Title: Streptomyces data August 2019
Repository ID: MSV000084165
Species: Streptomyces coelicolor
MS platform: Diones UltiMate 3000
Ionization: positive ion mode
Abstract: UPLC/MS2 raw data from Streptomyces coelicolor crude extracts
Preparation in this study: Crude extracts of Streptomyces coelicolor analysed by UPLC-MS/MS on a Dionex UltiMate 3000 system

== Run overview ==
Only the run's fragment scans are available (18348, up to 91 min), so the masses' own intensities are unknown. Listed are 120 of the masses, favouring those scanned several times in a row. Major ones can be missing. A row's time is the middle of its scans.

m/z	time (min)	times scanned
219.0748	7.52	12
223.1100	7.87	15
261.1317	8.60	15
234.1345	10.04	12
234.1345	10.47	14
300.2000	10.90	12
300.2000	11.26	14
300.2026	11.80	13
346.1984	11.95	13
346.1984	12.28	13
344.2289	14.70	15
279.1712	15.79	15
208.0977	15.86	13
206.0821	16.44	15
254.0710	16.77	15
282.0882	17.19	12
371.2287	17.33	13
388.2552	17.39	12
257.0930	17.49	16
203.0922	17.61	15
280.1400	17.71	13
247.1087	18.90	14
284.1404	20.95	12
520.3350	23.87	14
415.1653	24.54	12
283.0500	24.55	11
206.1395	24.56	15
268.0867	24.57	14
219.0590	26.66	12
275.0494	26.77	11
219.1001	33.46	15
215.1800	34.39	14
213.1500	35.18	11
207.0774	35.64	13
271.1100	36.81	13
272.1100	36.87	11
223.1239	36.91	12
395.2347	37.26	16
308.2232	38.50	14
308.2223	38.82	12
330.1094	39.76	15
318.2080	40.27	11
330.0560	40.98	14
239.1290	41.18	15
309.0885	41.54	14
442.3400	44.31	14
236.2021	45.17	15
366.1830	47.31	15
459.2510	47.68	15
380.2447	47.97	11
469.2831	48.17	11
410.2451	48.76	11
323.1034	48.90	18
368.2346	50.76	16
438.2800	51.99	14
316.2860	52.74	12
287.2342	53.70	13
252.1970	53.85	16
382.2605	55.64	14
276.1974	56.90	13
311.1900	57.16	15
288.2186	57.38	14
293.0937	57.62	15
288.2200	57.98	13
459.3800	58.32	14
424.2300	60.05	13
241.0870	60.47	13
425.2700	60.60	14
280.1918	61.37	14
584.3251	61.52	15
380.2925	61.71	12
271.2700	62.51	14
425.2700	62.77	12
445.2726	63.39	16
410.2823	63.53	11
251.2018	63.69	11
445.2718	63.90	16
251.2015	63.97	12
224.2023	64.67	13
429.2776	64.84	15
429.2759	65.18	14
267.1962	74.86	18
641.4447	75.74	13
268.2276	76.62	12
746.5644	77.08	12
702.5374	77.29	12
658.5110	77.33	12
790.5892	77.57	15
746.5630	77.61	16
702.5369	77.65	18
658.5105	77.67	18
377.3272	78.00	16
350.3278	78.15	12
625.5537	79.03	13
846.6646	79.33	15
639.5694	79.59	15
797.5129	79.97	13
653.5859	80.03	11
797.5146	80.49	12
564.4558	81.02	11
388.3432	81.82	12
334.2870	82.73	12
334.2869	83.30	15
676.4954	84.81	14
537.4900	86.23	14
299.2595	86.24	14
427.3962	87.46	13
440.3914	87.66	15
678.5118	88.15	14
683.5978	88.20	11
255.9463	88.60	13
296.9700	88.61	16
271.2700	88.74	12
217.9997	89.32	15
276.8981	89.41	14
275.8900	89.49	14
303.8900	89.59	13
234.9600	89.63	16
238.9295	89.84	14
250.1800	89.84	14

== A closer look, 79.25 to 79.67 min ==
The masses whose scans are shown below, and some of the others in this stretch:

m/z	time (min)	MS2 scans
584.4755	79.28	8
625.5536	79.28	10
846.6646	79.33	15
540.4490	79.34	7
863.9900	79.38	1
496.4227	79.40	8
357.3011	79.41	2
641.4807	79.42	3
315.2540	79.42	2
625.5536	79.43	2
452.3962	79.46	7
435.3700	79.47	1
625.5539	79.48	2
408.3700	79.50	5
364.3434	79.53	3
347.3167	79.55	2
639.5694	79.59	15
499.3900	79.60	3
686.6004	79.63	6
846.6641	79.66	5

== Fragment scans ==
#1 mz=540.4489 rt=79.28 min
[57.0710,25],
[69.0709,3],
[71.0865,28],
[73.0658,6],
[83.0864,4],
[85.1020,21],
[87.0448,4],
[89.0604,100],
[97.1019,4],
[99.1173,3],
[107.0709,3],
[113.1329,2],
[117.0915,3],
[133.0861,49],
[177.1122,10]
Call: Tentatively CCCCCCCCCCCCCCOCCOCCOCCOCCOCCOCCOCCO or a related isomer (C28H58O8, [M+NH4]+). Estimated probability 0.61. Likely class: Organooxygen compounds.
Peak assignments: 57.0710 = C4H9+ | 71.0865 = C5H11+ | 73.0658 = C4H9O+ | 85.1020 = C6H13+ | 97.1019 = C7H13+

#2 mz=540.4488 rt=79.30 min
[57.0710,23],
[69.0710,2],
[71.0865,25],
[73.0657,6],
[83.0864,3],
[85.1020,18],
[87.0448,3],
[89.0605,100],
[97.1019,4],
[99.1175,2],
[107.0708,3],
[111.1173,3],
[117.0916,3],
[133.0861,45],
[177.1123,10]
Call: Tentatively CCCCCCCCCCCCCCOCCOCCOCCOCCOCCOCCOCCO or a related isomer (C28H58O8, [M+NH4]+). Estimated probability 0.61.
Peak assignments: 57.0710 = C4H9+ | 71.0865 = C5H11+ | 73.0657 = C4H9O+ | 85.1020 = C6H13+

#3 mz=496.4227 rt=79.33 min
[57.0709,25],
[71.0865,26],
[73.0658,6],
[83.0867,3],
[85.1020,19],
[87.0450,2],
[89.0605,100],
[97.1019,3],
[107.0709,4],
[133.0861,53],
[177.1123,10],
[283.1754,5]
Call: Tentatively 3,6,9,12,15,18-Hexaoxadotriacontan-1-ol, CCCCCCCCCCCCCCOCCOCCOCCOCCOCCOCCO or a related isomer (C26H54O7, [M+NH4]+). Estimated probability 0.59.
Peak assignments: 57.0709 = C4H9+ | 71.0865 = C5H11+ | 73.0658 = C4H9O+ | 85.1020 = C6H13+ | 107.0709 = C4H11O3+

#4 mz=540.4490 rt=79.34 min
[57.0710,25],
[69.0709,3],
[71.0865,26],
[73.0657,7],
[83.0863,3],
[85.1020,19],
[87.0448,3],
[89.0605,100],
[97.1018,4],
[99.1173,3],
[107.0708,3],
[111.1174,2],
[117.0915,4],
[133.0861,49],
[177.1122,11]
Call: Tentatively CCCCCCCCCCCCCCOCCOCCOCCOCCOCCOCCOCCO or a related isomer (C28H58O8, [M+NH4]+). Estimated probability 0.61. Likely class: Organooxygen compounds.
Peak assignments: 57.0710 = C4H9+ | 71.0865 = C5H11+ | 73.0657 = C4H9O+ | 85.1020 = C6H13+ | 97.1018 = C7H13+ | 117.0915 = C6H13O2+

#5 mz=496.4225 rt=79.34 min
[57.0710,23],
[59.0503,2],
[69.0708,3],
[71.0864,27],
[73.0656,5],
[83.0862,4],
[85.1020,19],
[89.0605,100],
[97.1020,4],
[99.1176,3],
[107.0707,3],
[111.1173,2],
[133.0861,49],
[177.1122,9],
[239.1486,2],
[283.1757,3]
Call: Tentatively 3,6,9,12,15,18-Hexaoxadotriacontan-1-ol, CCCCCCCCCCCCCCOCCOCCOCCOCCOCCOCCO or a related isomer (C26H54O7, [M+NH4]+). Estimated probability 0.59.
Peak assignments: 57.0710 = C4H9+ | 71.0864 = C5H11+ | 73.0656 = C4H9O+ | 85.1020 = C6H13+

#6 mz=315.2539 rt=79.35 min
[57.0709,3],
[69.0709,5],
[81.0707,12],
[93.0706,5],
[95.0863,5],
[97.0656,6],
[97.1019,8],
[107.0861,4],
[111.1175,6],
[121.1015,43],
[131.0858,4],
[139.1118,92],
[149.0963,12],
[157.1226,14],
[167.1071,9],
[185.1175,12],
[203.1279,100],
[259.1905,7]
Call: [M+H]+ of C18H34O4, probably Dibutyl sebacate, CCCCOC(=O)CCCCCCCCC(=O)OCCCC. Estimated probability 0.89.
Peak assignments: 69.0709 = C5H9+ | 81.0707 = C6H9+ | 93.0706 = C7H9+ | 95.0863 = C7H11+ | 97.0656 = C6H9O+ | 97.1019 = C7H13+ | 107.0861 = C8H11+ | 111.1175 = C8H15+ | 121.1015 = C9H13+ | 131.0858 = C10H11+ | 139.1118 = C9H15O+ | 149.0963 = C10H13O+ | 157.1226 = C9H17O2+ (piece *CCCCC(=O)OCCCC) | 167.1071 = C10H15O2+ | 185.1175 = C10H17O3+
Candidates for C18H34O4 [M+H]+, with the chance of each: Dibutyl sebacate, CCCCOC(=O)CCCCCCCCC(=O)OCCCC: 89% | none of these: 11%

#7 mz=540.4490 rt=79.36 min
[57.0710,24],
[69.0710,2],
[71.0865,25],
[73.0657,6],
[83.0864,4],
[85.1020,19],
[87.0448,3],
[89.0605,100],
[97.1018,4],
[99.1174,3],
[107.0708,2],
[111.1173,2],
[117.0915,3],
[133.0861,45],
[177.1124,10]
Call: Tentatively CCCCCCCCCCCCCCOCCOCCOCCOCCOCCOCCOCCO or a related isomer (C28H58O8, [M+NH4]+). Estimated probability 0.61.
Peak assignments: 57.0710 = C4H9+ | 71.0865 = C5H11+ | 73.0657 = C4H9O+ | 85.1020 = C6H13+ | 97.1018 = C7H13+

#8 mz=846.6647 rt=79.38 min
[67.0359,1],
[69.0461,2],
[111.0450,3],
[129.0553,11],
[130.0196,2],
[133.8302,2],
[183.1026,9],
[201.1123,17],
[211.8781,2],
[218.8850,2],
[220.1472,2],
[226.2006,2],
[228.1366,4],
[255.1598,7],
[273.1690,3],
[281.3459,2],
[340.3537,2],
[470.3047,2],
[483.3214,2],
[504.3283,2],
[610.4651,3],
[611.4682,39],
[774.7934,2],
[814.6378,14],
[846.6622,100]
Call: Mass differences fit CH4O to 814.6378. Low-mass fragments fit 129.0553 C6H9O3+, 111.0450 C6H7O2+. Formula: undetermined. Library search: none.

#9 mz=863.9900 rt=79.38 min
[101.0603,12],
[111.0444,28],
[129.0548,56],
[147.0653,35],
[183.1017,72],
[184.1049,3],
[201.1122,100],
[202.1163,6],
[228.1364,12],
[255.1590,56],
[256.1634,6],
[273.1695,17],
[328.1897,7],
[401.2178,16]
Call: Low-mass fragments fit 111.0444 C6H7O2+, 101.0603 C5H9O2+. Formula: undetermined. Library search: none.

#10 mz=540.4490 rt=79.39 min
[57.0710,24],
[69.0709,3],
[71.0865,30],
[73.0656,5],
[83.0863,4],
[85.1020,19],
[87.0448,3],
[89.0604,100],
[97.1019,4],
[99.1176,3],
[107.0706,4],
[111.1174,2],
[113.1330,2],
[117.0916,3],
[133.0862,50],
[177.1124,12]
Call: Tentatively CCCCCCCCCCCCCCOCCOCCOCCOCCOCCOCCOCCO or a related isomer (C28H58O8, [M+NH4]+). Estimated probability 0.61.
Peak assignments: 57.0710 = C4H9+ | 71.0865 = C5H11+ | 73.0656 = C4H9O+ | 83.0863 = C6H11+ | 85.1020 = C6H13+ | 107.0706 = C4H11O3+

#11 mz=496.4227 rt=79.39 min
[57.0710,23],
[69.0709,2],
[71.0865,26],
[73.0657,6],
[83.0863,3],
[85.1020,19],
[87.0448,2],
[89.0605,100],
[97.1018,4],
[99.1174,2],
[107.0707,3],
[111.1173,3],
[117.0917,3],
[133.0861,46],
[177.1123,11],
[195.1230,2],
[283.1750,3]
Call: Tentatively 3,6,9,12,15,18-Hexaoxadotriacontan-1-ol, CCCCCCCCCCCCCCOCCOCCOCCOCCOCCOCCO or a related isomer (C26H54O7, [M+NH4]+). Estimated probability 0.59. Likely class: Organooxygen compounds.
Peak assignments: 57.0710 = C4H9+ | 71.0865 = C5H11+ | 73.0657 = C4H9O+ | 85.1020 = C6H13+ | 97.1018 = C7H13+

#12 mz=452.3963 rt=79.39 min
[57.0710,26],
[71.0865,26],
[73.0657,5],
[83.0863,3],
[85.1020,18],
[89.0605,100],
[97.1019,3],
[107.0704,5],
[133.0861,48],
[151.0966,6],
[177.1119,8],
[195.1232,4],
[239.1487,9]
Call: Tentatively CCCCCCCCCCCCCCOCCOCCOCCOCCOCCO or a related isomer (C24H50O6, [M+NH4]+). Estimated probability 0.55. Likely class: Organooxygen compounds.
Peak assignments: 57.0710 = C4H9+ | 71.0865 = C5H11+ | 73.0657 = C4H9O+ | 85.1020 = C6H13+ | 107.0704 = C4H11O3+ | 151.0966 = C6H15O4+

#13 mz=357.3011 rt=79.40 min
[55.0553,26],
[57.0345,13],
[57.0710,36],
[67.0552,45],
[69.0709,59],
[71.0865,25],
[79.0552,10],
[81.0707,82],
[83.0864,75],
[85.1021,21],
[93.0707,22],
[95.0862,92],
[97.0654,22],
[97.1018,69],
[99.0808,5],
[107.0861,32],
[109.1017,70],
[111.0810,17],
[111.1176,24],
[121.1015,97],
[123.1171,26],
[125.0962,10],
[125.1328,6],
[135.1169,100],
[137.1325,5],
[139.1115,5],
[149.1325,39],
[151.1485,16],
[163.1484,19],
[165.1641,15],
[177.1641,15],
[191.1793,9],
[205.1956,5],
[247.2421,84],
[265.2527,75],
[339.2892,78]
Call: Tentatively the lipid MG 18:1 (C21H40O4, [M+H]+). Estimated probability 0.51.
Peak assignments: 55.0553 = C4H7+ | 57.0345 = C3H5O+ | 57.0710 = C4H9+ | 67.0552 = C5H7+ | 69.0709 = C5H9+ | 71.0865 = C5H11+ | 79.0552 = C6H7+ | 81.0707 = C6H9+ | 83.0864 = C6H11+ | 85.1021 = C6H13+ | 93.0707 = C7H9+ | 95.0862 = C7H11+ | 97.0654 = C6H9O+ | 97.1018 = C7H13+ | 99.0808 = C6H11O+ | 107.0861 = C8H11+ | 109.1017 = C8H13+ | 111.0810 = C7H11O+ | 111.1176 = C8H15+ | 121.1015 = C9H13+ | 123.1171 = C9H15+ | 125.0962 = C8H13O+ | 125.1328 = C9H17+ | 135.1169 = C10H15+ | 137.1325 = C10H17+ | 149.1325 = C11H17+ | 151.1485 = C11H19+ | 163.1484 = C12H19+ | 165.1641 = C12H21+ | 177.1641 = C13H21+

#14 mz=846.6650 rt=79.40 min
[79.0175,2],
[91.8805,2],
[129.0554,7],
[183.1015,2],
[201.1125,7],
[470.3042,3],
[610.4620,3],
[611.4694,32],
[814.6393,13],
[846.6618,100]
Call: Mass differences fit CH4O to 814.6393. Low-mass fragments fit 129.0554 C6H9O3+. Formula: undetermined. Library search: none.

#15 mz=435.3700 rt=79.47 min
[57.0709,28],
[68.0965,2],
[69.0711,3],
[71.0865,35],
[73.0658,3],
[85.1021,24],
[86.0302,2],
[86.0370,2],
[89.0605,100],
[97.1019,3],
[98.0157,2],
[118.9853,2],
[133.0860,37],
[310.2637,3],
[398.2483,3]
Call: Elutes with scan 12, and together they fit one molecule, C24H50O6, as [M+NH4]+ there and [M+H]+ here. Tentatively CCCCCCCCCCCCCCOCCOCCOCCOCCOCCO or a related isomer (C24H50O6, [M+H]+). Estimated probability 0.52. Likely class: Organooxygen compounds.
Peak assignments: 57.0709 = C4H9+ | 71.0865 = C5H11+ | 85.1021 = C6H13+

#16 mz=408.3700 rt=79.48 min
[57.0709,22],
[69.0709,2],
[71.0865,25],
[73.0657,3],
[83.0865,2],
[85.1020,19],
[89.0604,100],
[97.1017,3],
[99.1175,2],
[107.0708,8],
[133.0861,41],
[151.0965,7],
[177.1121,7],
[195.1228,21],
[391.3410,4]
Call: Tentatively 2-[2-[2-(2-tetradecoxyethoxy)ethoxy]ethoxy]ethanol, CCCCCCCCCCCCCCOCCOCCOCCOCCO or a related isomer (C22H46O5, [M+NH4]+). Estimated probability 0.69.
Peak assignments: 57.0709 = C4H9+ | 71.0865 = C5H11+ | 85.1020 = C6H13+ | 107.0708 = C4H11O3+ | 151.0965 = C6H15O4+

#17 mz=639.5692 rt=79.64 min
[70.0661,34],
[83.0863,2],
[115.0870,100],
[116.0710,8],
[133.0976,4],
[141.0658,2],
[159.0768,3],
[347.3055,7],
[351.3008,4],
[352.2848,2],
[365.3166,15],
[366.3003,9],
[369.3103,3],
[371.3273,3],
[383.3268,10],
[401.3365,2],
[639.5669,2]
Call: Likely formula C38H74N2O5 ([M+H]+, ion C38H75N2O5+). Estimated probability 0.96.
Peak assignments: 70.0661 = C4H8N+ | 115.0870 = C5H11N2O+ | 116.0710 = C5H10NO2+ | 133.0976 = C5H13N2O2+ | 639.5669 = C38H75N2O5+ precursor
Candidates for C38H74N2O5 [M+H]+, with the chance of each: CCCCCCCCCCCCCCCCC(=O)OC(CCCCCCCCCCCCC)CC(=O)NC(CCCN)C(=O)O (in silico): 8% | CCCCCCCCCCCCCCCCC(=O)OC(CCCCCCCC)CCCCCCC(=O)NC(CCCN)C(=O)O: 3% | CC(C)CCCCCCCCCCCCCC(=O)OC(CCCCCCCCCCC(C)C)CC(=O)NC(CCCN)C(=O)O (in silico): 3% | none of these: 86%

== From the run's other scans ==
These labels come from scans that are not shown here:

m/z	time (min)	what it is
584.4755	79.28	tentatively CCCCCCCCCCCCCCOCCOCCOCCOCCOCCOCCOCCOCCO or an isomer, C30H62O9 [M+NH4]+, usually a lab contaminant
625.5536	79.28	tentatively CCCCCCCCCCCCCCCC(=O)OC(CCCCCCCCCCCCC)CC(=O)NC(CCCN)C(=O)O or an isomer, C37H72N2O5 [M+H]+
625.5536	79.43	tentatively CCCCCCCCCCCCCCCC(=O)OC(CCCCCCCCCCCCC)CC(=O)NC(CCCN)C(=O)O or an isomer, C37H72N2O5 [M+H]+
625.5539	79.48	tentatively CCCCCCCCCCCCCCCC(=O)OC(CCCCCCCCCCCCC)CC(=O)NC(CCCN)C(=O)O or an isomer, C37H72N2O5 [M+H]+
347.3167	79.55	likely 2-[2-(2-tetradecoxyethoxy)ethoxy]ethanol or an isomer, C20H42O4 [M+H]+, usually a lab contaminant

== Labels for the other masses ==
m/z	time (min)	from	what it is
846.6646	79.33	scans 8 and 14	not assigned
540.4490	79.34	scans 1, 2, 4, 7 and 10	tentatively CCCCCCCCCCCCCCOCCOCCOCCOCCOCCOCCOCCO or an isomer, C28H58O8 [M+NH4]+, usually a lab contaminant
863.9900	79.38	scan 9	not assigned
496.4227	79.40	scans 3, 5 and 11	tentatively 3,6,9,12,15,18-Hexaoxadotriacontan-1-ol or an isomer, C26H54O7 [M+NH4]+, usually a lab contaminant
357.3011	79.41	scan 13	tentatively MG 18:1, C21H40O4 [M+H]+
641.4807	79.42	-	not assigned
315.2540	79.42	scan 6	likely Dibutyl sebacate, C18H34O4 [M+H]+, usually a lab contaminant
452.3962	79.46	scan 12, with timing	probably [M+NH4]+ of the molecule that gives 435.3700 (tentatively CCCCCCCCCCCCCCOCCOCCOCCOCCOCCO or an isomer), usually a lab contaminant
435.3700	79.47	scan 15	tentatively CCCCCCCCCCCCCCOCCOCCOCCOCCOCCO or an isomer, C24H50O6 [M+H]+, usually a lab contaminant
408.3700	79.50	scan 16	tentatively 2-[2-[2-(2-tetradecoxyethoxy)ethoxy]ethoxy]ethanol or an isomer, C22H46O5 [M+NH4]+, usually a lab contaminant
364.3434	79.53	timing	probably [M+NH4]+ of the molecule that gives 347.3167 (likely 2-[2-(2-tetradecoxyethoxy)ethoxy]ethanol or an isomer), usually a lab contaminant
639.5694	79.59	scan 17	probably C38H74N2O5 [M+H]+
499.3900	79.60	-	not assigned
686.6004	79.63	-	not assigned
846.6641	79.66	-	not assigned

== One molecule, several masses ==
- At 79.47 min, 2 masses probably come from one molecule, tentatively CCCCCCCCCCCCCCOCCOCCOCCOCCOCCO or an isomer (C24H50O6), usually a lab contaminant: 435.3700 [M+H]+ and 452.3962 [M+NH4]+.
- At 79.55 min, 2 masses probably come from one molecule, likely 2-[2-(2-tetradecoxyethoxy)ethoxy]ethanol or an isomer (C20H42O4), usually a lab contaminant: 347.3167 [M+H]+ and 364.3434 [M+NH4]+.